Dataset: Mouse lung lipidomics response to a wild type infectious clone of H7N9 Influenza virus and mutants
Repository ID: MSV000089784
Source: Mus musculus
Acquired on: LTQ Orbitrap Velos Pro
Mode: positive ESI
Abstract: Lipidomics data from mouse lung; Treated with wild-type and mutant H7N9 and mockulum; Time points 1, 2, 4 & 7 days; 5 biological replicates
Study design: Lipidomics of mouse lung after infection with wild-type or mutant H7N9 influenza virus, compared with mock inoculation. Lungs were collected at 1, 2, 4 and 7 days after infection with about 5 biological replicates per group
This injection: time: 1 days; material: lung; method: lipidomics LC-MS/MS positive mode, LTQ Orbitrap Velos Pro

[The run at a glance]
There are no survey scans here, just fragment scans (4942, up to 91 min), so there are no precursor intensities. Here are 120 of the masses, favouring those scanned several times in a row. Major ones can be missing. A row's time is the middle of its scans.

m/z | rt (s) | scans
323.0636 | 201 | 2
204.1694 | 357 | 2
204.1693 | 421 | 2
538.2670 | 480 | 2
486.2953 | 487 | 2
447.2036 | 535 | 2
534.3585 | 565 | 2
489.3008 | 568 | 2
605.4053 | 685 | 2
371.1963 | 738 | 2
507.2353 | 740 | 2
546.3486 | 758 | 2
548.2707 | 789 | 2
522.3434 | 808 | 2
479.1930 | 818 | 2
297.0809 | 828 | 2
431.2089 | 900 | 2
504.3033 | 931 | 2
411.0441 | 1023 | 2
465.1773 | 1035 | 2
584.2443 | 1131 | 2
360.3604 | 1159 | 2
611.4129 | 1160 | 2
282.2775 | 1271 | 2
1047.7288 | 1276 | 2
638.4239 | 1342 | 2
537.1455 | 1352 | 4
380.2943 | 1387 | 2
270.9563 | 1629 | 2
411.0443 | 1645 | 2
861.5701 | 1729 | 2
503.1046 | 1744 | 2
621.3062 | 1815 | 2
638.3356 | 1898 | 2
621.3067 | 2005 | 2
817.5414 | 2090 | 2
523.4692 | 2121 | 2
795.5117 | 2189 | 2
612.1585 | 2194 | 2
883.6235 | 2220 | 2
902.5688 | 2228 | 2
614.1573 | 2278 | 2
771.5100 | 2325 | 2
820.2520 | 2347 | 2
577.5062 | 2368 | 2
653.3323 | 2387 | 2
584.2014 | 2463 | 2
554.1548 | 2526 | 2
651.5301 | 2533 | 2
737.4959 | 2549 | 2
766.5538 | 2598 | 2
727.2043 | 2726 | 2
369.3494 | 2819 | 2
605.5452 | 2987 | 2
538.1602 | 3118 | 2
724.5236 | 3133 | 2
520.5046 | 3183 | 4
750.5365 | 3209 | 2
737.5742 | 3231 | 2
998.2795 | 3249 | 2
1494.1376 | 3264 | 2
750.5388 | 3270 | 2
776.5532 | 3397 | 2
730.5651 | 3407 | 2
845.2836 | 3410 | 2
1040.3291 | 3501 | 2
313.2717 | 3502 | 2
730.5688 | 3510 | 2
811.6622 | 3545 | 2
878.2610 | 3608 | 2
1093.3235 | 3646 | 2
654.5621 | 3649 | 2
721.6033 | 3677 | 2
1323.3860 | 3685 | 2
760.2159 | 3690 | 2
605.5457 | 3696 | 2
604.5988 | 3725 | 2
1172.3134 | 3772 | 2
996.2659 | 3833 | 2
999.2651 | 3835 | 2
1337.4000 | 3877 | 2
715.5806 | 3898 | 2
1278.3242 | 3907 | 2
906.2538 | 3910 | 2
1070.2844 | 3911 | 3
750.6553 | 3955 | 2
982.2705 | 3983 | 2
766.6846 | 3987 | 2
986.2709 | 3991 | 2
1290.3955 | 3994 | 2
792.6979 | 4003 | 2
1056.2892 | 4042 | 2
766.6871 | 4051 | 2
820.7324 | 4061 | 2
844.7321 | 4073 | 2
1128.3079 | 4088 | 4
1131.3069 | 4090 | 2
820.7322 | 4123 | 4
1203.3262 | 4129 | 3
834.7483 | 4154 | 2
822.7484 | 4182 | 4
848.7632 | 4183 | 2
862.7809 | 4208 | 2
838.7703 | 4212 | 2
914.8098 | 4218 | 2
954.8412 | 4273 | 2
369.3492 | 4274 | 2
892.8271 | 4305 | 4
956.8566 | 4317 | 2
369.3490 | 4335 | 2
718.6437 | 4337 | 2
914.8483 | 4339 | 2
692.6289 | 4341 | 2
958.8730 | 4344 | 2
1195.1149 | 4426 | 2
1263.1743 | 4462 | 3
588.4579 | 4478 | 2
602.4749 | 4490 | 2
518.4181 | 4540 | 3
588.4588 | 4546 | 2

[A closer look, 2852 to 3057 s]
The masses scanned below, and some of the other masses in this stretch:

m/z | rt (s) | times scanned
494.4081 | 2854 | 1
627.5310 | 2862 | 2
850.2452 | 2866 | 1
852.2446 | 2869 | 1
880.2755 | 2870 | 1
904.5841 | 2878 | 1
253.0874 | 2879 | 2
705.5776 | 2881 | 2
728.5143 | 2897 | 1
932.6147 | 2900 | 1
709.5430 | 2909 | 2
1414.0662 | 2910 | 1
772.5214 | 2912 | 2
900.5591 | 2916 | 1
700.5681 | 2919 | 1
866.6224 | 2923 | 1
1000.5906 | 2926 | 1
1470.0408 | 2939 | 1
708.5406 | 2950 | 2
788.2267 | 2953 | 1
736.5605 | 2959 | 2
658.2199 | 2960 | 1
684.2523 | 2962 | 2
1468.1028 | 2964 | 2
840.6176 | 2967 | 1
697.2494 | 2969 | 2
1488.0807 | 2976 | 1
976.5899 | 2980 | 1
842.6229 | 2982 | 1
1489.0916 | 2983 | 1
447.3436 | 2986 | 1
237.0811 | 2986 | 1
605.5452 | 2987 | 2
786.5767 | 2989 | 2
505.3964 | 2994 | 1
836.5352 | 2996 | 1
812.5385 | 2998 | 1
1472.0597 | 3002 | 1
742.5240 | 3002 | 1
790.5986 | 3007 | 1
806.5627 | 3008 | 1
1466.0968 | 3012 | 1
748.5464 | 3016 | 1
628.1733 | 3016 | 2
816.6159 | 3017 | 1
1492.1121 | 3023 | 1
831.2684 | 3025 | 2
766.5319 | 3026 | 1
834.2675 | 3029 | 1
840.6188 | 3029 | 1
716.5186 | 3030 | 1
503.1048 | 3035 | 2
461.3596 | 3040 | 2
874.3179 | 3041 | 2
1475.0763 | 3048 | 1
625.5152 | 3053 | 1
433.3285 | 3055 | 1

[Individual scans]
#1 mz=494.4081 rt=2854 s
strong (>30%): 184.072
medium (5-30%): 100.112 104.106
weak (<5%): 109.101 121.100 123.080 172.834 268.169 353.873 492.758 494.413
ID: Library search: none. Formula: undetermined. Small ions: 104.106 C5H14NO+, 100.112 C6H14N+.

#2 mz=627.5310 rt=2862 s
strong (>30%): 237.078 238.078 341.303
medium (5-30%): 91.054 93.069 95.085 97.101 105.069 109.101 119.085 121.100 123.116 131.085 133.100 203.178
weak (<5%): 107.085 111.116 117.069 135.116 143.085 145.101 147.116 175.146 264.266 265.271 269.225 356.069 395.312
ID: Tentative composition C41H71O4+.

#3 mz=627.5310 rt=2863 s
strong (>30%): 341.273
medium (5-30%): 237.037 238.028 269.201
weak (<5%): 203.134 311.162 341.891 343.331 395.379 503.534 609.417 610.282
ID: Ion formula C41H71O4+; adduct and structure open. This scan alone may not settle the call. Some main peaks are unassigned, so the spectrum may be mixed.

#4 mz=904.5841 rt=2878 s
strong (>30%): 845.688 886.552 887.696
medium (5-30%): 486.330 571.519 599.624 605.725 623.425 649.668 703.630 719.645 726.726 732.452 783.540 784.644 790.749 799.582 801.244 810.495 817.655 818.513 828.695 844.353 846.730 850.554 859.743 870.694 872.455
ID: A weak lead: PI 38:4, C47H83O13P, [M+NH4]+.

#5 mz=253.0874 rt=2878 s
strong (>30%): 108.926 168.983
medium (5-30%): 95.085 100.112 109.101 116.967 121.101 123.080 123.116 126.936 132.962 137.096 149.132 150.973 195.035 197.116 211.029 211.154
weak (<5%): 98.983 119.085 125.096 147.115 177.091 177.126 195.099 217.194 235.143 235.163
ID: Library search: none. Formula: undetermined. Small ions: 149.132 C11H17+, 123.116 C9H15+, 121.101 C9H13+, 109.101 C8H13+, 95.085 C7H11+.

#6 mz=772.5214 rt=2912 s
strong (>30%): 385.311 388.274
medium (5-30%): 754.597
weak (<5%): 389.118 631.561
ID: Ion formula C45H75NO7P+; adduct and structure open. Likely class: Glycerophospholipids. This scan alone may not settle the call.

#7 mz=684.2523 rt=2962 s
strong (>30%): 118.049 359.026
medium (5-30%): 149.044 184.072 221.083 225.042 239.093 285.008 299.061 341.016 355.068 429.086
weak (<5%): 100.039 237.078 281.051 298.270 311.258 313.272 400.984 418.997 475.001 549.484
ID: Likely siloxane background ion.

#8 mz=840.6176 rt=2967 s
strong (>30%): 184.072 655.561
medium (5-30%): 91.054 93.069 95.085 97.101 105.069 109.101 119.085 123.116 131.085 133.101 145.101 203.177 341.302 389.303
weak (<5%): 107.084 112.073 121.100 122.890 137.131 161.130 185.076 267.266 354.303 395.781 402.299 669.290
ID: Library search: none. Formula: undetermined. Small ions: 131.085 C10H11+, 109.101 C8H13+, 105.069 C8H9+, 95.085 C7H11+, 91.054 C7H7+.

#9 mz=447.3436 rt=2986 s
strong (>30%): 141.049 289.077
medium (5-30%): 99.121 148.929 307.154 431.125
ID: Tentative composition C28H47O4+. Some main peaks are unassigned, so the spectrum may be mixed.

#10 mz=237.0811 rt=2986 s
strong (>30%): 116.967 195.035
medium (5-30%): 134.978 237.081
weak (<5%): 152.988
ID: Likely inorganic or metal-containing ion.

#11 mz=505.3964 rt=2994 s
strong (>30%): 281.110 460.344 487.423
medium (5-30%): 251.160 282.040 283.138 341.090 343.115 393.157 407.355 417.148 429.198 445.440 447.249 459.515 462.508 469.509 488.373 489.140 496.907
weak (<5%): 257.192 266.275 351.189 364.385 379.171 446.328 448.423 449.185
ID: Tentative composition C30H53N2O4+. This scan alone may not settle the call. Some main peaks are unassigned, so the spectrum may be mixed.

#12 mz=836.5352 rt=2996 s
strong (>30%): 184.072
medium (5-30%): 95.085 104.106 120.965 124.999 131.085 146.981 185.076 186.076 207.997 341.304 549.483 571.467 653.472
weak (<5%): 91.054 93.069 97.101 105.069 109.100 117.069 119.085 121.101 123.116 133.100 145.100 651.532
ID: A weak lead: PS 40:6, C46H78NO10P, [M+H]+. This scan alone may not settle the call.

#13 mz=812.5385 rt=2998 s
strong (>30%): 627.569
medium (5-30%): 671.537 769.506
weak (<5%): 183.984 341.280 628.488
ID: Tentative composition C44H79NO10P+.

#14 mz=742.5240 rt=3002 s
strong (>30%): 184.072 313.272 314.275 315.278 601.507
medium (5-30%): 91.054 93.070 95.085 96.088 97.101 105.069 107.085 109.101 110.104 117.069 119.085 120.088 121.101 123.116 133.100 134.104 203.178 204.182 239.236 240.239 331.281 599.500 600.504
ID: Tentative composition C41H75NO8P+. The selected precursor is its M+2 isotope peak.

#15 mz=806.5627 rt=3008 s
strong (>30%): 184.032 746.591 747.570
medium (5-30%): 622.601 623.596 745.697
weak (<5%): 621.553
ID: Tentative composition C46H81NO8P+.

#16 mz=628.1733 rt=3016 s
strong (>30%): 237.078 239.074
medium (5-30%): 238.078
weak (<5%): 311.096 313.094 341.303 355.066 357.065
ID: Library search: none. Ranked ion formulas (unconfirmed): C29H30N3O13+, score 0.09.

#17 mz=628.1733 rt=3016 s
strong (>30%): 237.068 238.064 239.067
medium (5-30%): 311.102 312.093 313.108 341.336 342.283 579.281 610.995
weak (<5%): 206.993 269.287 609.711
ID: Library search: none. Formula: undetermined.

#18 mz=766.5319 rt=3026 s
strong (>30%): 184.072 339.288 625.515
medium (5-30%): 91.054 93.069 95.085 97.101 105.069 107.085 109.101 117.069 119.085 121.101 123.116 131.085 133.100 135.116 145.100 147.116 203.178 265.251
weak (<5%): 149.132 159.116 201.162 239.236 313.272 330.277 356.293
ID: Ion formula C43H77NO8P+; adduct and structure open.

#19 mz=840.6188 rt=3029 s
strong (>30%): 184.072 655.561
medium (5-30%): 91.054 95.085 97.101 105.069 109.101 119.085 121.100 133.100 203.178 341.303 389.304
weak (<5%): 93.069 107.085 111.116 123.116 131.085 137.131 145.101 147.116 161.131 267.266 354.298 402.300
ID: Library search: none. Formula: undetermined. Small ions: 119.085 C9H11+, 109.101 C8H13+, 105.069 C8H9+, 95.085 C7H11+, 91.054 C7H7+.

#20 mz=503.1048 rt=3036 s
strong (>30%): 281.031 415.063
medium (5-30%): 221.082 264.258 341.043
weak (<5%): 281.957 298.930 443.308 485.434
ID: Likely siloxane background ion. This scan alone may not settle the call.

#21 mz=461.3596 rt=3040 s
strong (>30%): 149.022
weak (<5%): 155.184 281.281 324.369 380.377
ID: Tentative composition C29H49O4+. Likely class: Benzene and substituted derivatives.

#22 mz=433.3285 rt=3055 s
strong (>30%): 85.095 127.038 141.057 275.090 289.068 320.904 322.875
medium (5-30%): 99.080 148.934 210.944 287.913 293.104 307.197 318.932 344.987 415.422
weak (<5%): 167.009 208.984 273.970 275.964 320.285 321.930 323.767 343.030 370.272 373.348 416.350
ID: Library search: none. Formula: undetermined. Small ions: 127.038 C6H7O3+, 99.080 C6H11O+.

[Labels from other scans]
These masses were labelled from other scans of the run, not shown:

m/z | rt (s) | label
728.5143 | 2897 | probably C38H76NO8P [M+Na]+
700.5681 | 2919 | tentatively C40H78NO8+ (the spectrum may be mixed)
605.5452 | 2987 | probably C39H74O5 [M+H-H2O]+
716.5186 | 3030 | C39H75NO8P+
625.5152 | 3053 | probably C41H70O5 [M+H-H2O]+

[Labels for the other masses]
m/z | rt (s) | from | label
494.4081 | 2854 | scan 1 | unassigned
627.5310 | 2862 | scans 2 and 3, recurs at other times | tentatively C41H71O4+ (perhaps background, or a peak's tail)
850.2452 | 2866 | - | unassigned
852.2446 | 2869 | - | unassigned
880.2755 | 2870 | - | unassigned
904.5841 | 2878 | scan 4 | tentatively PI 38:4, C47H83O13P [M+NH4]+
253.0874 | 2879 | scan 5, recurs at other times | unassigned (perhaps background, or a peak's tail)
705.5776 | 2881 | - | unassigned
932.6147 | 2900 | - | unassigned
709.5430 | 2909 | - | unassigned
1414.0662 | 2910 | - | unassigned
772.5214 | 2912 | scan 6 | probably C45H75NO7P+
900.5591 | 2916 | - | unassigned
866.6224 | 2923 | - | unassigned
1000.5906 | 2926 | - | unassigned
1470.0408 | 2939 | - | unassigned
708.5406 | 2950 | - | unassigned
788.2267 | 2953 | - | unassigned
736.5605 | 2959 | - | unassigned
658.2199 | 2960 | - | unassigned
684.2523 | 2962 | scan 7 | probably a siloxane background ion
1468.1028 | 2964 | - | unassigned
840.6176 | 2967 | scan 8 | unassigned
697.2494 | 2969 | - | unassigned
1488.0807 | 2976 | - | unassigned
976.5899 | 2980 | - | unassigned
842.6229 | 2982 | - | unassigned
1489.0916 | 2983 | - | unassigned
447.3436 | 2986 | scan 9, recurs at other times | tentatively C28H47O4+ (the spectrum may be mixed) (perhaps background, or a peak's tail)
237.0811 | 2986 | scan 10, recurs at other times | probably an inorganic or metal-containing ion (perhaps background, or a peak's tail)
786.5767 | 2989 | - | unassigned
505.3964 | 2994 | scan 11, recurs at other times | tentatively C30H53N2O4+ (the spectrum may be mixed) (perhaps background, or a peak's tail)
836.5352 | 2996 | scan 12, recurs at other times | tentatively PS 40:6, C46H78NO10P [M+H]+ (perhaps background, or a peak's tail)
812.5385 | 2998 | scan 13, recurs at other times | tentatively C44H79NO10P+ (perhaps background, or a peak's tail)
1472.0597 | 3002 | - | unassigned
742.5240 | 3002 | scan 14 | perhaps an isotope peak of C41H75NO8P+
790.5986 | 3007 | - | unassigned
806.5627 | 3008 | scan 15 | tentatively C46H81NO8P+
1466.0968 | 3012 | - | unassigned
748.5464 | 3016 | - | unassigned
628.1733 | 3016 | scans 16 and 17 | unassigned
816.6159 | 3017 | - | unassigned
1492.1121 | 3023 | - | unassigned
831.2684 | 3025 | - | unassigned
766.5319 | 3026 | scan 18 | C43H77NO8P+
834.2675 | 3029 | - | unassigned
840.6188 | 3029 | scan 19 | unassigned
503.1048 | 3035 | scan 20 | probably a siloxane background ion
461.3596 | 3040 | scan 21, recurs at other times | tentatively C29H49O4+ (perhaps background, or a peak's tail)
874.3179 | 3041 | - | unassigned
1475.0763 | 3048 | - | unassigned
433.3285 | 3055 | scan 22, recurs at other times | unassigned (perhaps background, or a peak's tail)